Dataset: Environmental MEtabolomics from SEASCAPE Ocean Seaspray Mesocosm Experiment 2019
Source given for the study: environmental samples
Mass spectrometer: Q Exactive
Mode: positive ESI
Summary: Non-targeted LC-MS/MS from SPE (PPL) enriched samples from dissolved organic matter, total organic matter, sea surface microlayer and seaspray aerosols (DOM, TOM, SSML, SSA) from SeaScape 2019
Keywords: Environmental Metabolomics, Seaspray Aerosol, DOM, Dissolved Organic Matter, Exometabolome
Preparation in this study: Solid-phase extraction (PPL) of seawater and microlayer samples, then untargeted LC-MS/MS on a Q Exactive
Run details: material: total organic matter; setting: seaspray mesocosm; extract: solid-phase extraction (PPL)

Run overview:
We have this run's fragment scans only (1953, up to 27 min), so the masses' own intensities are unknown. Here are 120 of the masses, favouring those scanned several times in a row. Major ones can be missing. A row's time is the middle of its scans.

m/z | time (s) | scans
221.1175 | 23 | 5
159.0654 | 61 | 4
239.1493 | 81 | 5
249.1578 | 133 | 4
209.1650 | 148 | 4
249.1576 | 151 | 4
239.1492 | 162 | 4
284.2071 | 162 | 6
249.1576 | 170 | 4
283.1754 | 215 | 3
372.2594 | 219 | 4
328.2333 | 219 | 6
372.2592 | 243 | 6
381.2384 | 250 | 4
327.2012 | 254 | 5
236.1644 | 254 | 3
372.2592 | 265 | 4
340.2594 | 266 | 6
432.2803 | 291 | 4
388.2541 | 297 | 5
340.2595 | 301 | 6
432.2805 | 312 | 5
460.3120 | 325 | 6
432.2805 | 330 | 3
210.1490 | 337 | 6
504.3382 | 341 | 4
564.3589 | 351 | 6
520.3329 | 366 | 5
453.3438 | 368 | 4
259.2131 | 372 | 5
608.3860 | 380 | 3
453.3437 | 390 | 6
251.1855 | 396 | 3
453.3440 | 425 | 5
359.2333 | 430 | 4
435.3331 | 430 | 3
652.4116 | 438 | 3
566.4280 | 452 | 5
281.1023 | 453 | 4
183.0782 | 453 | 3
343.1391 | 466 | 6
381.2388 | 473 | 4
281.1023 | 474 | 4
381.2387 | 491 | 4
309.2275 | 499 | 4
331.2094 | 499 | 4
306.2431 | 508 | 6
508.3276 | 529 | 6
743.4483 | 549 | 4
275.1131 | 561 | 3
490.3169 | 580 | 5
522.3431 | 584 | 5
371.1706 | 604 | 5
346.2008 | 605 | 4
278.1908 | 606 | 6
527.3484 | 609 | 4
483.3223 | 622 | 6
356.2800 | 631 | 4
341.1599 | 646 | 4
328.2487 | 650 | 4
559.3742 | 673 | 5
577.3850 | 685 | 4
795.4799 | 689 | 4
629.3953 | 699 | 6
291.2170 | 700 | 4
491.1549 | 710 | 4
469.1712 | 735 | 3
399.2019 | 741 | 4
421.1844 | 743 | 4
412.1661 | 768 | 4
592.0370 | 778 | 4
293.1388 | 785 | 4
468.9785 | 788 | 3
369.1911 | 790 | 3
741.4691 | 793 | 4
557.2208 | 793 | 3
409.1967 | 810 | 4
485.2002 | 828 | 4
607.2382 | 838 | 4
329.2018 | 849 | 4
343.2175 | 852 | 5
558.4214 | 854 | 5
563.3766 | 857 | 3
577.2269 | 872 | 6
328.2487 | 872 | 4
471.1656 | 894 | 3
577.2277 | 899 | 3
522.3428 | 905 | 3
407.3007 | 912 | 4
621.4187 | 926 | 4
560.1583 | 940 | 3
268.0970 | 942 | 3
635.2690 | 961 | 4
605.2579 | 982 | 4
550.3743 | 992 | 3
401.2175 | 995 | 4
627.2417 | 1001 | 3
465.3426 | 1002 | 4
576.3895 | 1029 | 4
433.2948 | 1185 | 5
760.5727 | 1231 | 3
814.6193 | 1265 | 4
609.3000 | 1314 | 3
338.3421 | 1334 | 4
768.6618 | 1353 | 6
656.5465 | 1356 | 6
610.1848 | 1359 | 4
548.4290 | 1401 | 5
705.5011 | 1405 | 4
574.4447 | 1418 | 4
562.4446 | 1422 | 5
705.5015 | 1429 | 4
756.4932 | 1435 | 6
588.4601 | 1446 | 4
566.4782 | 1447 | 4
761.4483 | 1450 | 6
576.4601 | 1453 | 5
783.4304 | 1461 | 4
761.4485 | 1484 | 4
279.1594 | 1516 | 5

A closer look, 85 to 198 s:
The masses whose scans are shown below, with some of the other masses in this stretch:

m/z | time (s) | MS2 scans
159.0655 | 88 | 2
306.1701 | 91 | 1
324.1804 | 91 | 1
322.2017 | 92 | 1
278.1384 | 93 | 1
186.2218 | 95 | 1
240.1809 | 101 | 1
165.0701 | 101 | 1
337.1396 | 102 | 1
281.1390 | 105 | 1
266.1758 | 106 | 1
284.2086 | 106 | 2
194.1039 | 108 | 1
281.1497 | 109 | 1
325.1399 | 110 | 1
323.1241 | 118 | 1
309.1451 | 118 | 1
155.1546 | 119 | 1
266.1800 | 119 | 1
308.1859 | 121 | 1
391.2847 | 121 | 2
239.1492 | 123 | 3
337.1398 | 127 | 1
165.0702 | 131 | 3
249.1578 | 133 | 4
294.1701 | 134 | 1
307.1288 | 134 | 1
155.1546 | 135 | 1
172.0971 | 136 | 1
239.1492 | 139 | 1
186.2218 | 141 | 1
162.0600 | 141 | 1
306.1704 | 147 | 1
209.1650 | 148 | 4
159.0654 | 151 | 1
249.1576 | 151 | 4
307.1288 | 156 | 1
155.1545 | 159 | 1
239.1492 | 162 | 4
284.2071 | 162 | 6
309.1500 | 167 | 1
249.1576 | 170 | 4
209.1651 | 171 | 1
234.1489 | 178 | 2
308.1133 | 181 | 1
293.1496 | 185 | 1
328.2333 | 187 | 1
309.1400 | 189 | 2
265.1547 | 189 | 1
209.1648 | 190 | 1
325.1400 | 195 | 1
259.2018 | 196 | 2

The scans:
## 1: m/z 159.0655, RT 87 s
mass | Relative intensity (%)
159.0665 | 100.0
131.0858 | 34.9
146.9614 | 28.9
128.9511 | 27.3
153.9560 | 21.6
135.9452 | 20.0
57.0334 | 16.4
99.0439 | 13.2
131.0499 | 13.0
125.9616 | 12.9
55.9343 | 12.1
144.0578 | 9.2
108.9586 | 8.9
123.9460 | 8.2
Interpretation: Mass differences fit C2H4O2 to 99.0439. Peaks explained: 99.0439 C5H7O2+, 57.0334 C3H5O+. Likely formula C7H10O4 ([M+H]+, ion C7H11O4+).

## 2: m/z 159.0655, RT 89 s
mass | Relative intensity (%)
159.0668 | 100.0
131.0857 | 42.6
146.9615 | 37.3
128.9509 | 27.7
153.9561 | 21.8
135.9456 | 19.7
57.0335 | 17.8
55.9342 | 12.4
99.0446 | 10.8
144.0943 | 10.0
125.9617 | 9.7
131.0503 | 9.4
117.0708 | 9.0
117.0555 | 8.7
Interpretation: Mass differences fit C2H2O to 117.0555, C2H4O2 to 99.0446. By mass alone: 99.0446 C5H7O2+, 57.0335 C3H5O+.

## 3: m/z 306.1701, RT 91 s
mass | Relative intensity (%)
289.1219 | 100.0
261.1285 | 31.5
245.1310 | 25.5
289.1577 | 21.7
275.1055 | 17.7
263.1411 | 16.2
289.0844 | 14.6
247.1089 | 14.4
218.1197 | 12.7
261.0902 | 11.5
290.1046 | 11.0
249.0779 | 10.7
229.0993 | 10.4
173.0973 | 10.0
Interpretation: Best ion formula, uncertain: C17H24NO4+. A better scan would help confirm this. Some main peaks are unassigned, so the spectrum may be mixed.

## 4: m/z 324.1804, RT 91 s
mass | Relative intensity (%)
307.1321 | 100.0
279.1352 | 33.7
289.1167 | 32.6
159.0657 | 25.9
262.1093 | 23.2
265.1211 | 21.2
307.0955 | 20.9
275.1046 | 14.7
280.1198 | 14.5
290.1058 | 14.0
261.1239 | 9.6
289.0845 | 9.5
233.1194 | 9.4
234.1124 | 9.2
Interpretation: Best ion formula, uncertain: C17H26NO5+. A better scan would help confirm this. Some main peaks are unassigned, so the spectrum may be mixed.

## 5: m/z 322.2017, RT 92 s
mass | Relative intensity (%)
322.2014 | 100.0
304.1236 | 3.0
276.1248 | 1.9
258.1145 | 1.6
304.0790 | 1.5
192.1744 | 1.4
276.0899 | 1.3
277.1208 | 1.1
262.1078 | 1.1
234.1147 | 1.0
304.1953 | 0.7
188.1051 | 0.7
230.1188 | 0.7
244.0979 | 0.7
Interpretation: Best ion formula, uncertain: C18H28NO4+.

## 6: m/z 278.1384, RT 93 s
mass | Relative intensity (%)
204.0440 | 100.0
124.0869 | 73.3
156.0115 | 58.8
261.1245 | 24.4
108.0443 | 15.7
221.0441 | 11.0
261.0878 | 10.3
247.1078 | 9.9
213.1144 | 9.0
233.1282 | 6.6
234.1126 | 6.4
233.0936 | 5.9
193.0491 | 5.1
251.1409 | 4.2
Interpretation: By mass alone: 124.0869 C6H10N3+, 108.0443 C6H6NO+.

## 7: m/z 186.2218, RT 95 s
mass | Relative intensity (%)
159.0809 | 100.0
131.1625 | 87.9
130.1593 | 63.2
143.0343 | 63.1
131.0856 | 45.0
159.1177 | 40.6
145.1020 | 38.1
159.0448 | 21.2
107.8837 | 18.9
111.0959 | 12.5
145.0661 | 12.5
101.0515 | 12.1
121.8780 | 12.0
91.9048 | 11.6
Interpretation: Mass differences fit C4H8 to 130.1593. Ion formula C12H28N+; adduct and structure open. Some main peaks are unassigned, so the spectrum may be mixed.

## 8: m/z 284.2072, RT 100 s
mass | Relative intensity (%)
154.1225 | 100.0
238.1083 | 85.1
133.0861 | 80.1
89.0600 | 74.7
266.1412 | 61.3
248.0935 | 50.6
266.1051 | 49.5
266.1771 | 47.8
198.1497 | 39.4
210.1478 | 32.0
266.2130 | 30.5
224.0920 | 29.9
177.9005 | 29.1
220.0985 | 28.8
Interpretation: Ion formula C12H30NO6+; adduct and structure open. A better scan would help confirm this.

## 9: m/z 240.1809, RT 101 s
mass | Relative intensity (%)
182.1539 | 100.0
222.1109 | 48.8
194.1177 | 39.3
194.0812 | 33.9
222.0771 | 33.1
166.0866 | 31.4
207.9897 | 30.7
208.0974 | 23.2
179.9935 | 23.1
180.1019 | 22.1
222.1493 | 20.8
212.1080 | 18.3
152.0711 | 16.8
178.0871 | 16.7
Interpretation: Ion formula C10H26NO5+; adduct and structure open. A better scan would help confirm this.

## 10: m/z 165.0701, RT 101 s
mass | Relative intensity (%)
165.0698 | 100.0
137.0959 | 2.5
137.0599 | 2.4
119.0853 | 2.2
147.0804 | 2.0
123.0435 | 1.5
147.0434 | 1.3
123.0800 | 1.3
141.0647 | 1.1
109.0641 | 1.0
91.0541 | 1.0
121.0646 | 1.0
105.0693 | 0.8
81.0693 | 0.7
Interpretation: No confident match or formula.

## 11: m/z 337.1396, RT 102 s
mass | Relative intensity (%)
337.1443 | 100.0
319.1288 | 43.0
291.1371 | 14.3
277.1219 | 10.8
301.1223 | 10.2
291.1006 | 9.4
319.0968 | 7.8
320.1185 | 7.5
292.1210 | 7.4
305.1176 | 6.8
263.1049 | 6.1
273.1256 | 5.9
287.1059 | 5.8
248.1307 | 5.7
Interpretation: Mass differences fit H2O to 319.1288.

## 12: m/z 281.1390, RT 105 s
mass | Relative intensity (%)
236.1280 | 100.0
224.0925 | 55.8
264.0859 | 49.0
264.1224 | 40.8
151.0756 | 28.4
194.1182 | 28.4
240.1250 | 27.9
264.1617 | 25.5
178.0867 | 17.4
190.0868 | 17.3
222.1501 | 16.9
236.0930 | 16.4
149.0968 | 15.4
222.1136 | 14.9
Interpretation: Mass differences fit C5H8O4 to 149.0968. By mass alone: 151.0756 C9H11O2+.

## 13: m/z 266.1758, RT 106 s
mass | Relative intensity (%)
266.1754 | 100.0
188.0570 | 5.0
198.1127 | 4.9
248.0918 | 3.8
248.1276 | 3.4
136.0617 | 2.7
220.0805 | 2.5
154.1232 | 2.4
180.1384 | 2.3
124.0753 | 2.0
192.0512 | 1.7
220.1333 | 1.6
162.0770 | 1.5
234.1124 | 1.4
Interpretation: Mass differences fit C2H6O to 220.1333, C5H8 to 198.1127. Best ion formula, uncertain: C15H24NO3+. A better scan would help confirm this.

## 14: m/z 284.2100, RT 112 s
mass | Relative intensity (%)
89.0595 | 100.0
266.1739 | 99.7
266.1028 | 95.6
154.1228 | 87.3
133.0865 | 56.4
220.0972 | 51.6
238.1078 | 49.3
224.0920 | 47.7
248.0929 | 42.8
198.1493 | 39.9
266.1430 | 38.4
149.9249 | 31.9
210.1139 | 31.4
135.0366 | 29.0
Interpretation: No annotation.

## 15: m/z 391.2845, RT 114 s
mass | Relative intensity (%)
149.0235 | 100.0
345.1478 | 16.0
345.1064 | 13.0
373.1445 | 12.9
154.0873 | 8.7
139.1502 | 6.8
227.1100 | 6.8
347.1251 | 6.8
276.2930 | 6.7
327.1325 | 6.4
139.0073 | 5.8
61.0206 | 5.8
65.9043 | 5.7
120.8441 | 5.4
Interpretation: Likely formula C24H38O4 ([M+H]+, ion C24H39O4+). (p = 0.87). Class: Benzene and substituted derivatives.
Ranked candidates for C24H38O4 [M+H]+:
- Di-n-2-propylpentylphthalate, CCCC(CCC)COC(=O)c1ccccc1C(=O)OCC(CCC)CCC (5%)
- Diisooctyl phthalate, CC(C)CCCCCOC(=O)c1ccccc1C(=O)OCCCCCC(C)C (5%)
- Dioctyl Phthalate, CCCCCCCCOC(=O)c1ccccc1C(=O)OCCCCCCCC (5%)
- other (85%)

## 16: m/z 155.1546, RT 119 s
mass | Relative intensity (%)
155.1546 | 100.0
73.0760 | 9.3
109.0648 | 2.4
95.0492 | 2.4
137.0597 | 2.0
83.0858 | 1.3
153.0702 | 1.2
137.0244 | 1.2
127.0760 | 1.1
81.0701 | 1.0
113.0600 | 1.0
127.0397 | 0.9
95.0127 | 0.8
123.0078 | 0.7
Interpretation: Peaks explained: 83.0858 C6H11+, 81.0701 C6H9+, 73.0760 C3H9N2+. Likely formula C9H18N2 ([M+H]+, ion C9H19N2+). (p = 0.74).
Ranked candidates for C9H18N2 [M+H]+:
- N'-cyclohexyl-N,N-dimethylmethanimidamide, CN(C)C=NC1CCCCC1 (7%)
- N'-cyclohexylpropanimidamide, CCC(N)=NC1CCCCC1 (3%)
- other (90%)

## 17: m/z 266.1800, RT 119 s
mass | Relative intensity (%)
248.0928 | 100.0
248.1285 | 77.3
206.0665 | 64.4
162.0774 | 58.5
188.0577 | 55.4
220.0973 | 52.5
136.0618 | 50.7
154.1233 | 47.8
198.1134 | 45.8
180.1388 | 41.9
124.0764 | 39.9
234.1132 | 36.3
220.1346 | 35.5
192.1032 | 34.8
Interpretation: No confident match or formula.

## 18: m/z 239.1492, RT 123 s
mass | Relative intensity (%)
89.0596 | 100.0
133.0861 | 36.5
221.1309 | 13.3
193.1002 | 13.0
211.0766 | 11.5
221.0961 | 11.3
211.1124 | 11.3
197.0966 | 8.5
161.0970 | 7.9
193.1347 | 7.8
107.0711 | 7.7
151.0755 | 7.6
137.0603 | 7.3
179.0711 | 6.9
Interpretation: By mass alone: 133.0861 C6H13O3+, 89.0596 C4H9O2+. Candidate ion formulas, none certain: C10H23O6+ 0.30. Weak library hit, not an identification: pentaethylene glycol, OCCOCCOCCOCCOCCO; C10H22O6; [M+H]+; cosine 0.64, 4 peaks.

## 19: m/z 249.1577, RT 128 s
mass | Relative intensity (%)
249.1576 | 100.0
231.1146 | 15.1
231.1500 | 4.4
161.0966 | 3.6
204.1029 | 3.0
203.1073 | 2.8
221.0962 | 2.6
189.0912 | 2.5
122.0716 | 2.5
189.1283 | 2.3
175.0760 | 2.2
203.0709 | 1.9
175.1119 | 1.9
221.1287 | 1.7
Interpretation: Ion formula C12H22N2NaO2+; adduct and structure open. Another ion of the same compound would help confirm this.

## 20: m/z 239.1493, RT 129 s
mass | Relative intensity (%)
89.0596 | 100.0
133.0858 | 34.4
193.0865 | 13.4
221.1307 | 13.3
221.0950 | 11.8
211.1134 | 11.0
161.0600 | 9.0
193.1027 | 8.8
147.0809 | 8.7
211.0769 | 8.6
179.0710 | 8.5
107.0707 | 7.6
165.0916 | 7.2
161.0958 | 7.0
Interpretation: By mass alone: 133.0858 C6H13O3+, 107.0707 C4H11O3+, 89.0596 C4H9O2+. Candidate ion formulas, none certain: C10H23O6+ 0.42.

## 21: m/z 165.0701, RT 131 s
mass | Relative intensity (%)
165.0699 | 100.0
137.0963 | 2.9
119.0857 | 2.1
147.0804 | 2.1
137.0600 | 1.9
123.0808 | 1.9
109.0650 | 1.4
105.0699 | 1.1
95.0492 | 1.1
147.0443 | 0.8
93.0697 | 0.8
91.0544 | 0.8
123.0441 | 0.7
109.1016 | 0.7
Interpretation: No annotation.

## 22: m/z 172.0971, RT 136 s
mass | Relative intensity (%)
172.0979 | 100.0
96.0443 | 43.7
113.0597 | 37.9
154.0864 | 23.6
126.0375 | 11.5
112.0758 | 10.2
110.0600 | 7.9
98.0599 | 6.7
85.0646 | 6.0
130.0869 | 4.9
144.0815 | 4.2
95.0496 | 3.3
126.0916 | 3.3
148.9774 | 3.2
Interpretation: Assigned ions: 154.0864 C8H12NO2+, 113.0597 C6H9O2+, 112.0758 C6H10NO+, 110.0600 C6H8NO+, 98.0599 C5H8NO+, 96.0443 C5H6NO+. Ion formula C8H14NO3+; adduct and structure open. (p = 0.98)

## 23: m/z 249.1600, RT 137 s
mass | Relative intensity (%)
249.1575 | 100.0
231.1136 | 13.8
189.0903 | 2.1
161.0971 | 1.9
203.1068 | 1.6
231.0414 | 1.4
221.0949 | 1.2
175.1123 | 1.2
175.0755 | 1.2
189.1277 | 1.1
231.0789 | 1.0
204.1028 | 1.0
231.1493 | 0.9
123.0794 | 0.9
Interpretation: No annotation.

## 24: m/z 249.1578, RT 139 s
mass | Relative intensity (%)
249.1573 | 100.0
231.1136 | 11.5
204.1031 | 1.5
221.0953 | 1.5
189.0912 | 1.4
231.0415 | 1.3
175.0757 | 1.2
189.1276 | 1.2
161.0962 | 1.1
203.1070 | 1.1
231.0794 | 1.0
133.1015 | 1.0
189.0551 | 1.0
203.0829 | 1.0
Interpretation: Ion formula C12H22N2NaO2+; adduct and structure open. Another ion of the same compound would help confirm this.

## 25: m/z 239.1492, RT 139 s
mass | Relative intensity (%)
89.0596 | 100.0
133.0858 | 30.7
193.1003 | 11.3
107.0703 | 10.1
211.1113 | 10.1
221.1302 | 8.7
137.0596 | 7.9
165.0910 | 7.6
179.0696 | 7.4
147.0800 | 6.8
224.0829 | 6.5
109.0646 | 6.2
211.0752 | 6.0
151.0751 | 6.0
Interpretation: By mass alone: 133.0858 C6H13O3+, 107.0703 C4H11O3+, 89.0596 C4H9O2+. Candidate ion formulas, none certain: C10H23O6+ 0.49.

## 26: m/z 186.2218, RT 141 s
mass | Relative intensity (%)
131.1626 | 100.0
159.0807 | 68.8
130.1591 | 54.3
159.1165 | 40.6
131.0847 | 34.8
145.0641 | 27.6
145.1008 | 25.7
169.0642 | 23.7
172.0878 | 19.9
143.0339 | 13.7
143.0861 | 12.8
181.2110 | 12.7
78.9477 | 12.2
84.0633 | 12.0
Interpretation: Mass differences fit C4H8 to 130.1591. Ion formula C12H28N+; adduct and structure open. Some main peaks are unassigned, so the spectrum may be mixed.

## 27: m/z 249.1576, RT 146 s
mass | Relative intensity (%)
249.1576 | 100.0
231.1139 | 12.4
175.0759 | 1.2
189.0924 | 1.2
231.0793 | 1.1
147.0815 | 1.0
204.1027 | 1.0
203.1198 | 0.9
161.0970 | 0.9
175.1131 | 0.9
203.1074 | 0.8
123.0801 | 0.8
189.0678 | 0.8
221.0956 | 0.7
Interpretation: Ion formula C12H22N2NaO2+; adduct and structure open. Another ion of the same compound would help confirm this.

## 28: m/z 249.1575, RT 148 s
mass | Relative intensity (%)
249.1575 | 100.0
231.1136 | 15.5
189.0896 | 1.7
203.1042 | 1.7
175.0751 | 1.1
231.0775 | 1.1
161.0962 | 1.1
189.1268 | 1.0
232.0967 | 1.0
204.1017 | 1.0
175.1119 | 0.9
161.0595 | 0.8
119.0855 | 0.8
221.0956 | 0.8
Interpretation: Ion formula C12H22N2NaO2+; adduct and structure open. Another ion of the same compound would help confirm this.

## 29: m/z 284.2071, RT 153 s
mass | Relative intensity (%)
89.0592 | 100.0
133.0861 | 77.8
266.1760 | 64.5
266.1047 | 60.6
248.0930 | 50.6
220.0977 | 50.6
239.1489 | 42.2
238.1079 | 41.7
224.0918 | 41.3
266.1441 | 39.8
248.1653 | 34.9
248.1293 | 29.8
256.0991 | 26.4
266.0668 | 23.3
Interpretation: Mass differences fit C2H7N to 239.1489. Ion formula C12H30NO6+; adduct and structure open. A better scan would help confirm this.

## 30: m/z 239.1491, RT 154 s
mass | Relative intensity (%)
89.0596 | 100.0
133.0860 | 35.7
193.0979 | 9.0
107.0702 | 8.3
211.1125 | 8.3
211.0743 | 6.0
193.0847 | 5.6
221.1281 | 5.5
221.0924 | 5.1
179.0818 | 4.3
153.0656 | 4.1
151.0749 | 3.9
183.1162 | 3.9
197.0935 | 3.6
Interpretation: Assigned product ions: 133.0860 C6H13O3+, 89.0596 C4H9O2+. Likely pentaethylene glycol, OCCOCCOCCOCCOCCO or a close isomer (C10H22O6, [M+H]+). (p = 0.70). Class: Organooxygen compounds.
Ranked candidates for C10H22O6 [M+H]+:
- pentaethylene glycol, OCCOCCOCCOCCOCCO (43%)
- other (57%)

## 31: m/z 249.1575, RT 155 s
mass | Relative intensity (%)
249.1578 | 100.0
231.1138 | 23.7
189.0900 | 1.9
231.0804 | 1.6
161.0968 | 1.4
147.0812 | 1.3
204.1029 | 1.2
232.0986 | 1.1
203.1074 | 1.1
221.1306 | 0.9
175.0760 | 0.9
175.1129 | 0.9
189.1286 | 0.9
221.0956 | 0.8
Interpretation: Ion formula C12H22N2NaO2+; adduct and structure open. Another ion of the same compound would help confirm this.

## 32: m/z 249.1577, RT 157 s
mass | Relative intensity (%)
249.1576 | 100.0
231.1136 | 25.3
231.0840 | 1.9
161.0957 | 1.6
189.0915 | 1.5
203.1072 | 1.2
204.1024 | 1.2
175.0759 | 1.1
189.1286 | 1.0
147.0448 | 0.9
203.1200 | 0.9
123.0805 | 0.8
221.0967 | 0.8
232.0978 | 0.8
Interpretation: Ion formula C12H22N2NaO2+; adduct and structure open. Another ion of the same compound would help confirm this.

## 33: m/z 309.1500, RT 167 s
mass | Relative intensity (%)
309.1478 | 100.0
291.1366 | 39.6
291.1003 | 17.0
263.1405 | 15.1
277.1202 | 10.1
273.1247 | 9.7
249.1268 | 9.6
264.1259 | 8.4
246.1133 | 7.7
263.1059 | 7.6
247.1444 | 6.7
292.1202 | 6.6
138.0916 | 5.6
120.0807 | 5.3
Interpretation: Unknown.

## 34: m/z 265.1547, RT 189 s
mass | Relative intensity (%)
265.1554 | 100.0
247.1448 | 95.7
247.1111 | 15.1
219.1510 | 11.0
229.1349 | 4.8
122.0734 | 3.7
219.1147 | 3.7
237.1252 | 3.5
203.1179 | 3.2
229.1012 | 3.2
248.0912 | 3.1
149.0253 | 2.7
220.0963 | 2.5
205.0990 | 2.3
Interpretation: Ion formula C14H21N2O3+; adduct and structure open. (p = 1.00).
Ranked candidates for C14H20N2O3 [M+H]+:
- CC(C)C(NC(=O)CNCc1ccccc1)C(=O)O (5%)
- Phenylalanylvaline, CC(C)C(NC(=O)C(N)Cc1ccccc1)C(=O)O (4%)
- Valylphenylalanine, CC(C)C(N)C(=O)NC(Cc1ccccc1)C(=O)O (4%)
- other (87%)

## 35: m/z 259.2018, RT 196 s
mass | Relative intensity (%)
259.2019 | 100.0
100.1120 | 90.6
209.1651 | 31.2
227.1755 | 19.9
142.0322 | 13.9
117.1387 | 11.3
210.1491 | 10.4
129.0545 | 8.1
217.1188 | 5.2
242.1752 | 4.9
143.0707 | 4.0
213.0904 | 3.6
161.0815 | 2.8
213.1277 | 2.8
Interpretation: Likely formula C13H26N2O3 ([M+H]+, ion C13H27N2O3+). (p = 0.96). Class: Fatty Acyls.
Ranked candidates for C13H26N2O3 [M+H]+:
- methyl 6-(6-aminohexylamino)-6-oxohexanoate, COC(=O)CCCCC(=O)NCCCCCCN (45%)
- 7-(6-aminohexylamino)-7-oxoheptanoic acid, NCCCCCCNC(=O)CCCCCC(=O)O (18%)
- other (37%)

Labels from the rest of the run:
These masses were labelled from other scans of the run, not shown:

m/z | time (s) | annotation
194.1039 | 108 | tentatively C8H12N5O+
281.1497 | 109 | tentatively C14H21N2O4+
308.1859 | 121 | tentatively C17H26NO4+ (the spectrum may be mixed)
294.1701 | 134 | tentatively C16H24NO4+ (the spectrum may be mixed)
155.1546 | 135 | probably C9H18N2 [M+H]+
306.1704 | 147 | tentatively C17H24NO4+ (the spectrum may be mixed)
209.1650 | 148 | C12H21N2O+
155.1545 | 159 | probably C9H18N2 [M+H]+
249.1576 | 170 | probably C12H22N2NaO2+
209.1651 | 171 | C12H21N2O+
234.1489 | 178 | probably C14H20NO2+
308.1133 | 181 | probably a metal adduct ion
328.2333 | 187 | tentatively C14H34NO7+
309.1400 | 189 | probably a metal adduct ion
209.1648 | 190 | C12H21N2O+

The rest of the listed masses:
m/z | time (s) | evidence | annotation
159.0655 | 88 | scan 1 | probably C7H10O4 [M+H]+
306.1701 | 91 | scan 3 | tentatively C17H24NO4+ (the spectrum may be mixed)
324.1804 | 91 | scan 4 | tentatively C17H26NO5+ (the spectrum may be mixed)
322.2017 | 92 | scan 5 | tentatively C18H28NO4+
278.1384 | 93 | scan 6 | unlabelled
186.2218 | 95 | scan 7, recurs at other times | probably C12H28N+ (the spectrum may be mixed) (perhaps background, or a peak's tail)
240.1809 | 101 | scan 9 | probably C10H26NO5+
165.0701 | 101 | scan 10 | unlabelled
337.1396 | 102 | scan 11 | unlabelled
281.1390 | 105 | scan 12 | unlabelled
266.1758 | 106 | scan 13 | tentatively C15H24NO3+
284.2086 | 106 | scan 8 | probably C12H30NO6+
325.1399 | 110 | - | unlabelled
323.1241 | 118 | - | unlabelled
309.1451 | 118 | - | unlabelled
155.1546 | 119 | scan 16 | probably C9H18N2 [M+H]+
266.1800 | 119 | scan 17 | unlabelled
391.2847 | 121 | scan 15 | probably C24H38O4 [M+H]+
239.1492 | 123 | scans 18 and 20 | unlabelled
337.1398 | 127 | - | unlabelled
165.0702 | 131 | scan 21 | unlabelled
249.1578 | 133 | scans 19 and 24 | probably C12H22N2NaO2+
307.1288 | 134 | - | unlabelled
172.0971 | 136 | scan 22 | C8H14NO3+
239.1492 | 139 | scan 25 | unlabelled
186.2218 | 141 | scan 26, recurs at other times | probably C12H28N+ (the spectrum may be mixed) (perhaps background, or a peak's tail)
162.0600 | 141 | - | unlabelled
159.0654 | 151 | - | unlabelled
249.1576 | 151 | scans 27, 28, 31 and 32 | probably C12H22N2NaO2+
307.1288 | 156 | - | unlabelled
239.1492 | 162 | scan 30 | likely pentaethylene glycol or an isomer, C10H22O6 [M+H]+, usually a lab contaminant
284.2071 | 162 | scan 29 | probably C12H30NO6+
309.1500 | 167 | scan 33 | unlabelled
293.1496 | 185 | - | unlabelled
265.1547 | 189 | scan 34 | C14H21N2O3+
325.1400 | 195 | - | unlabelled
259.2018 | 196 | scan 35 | probably C13H26N2O3 [M+H]+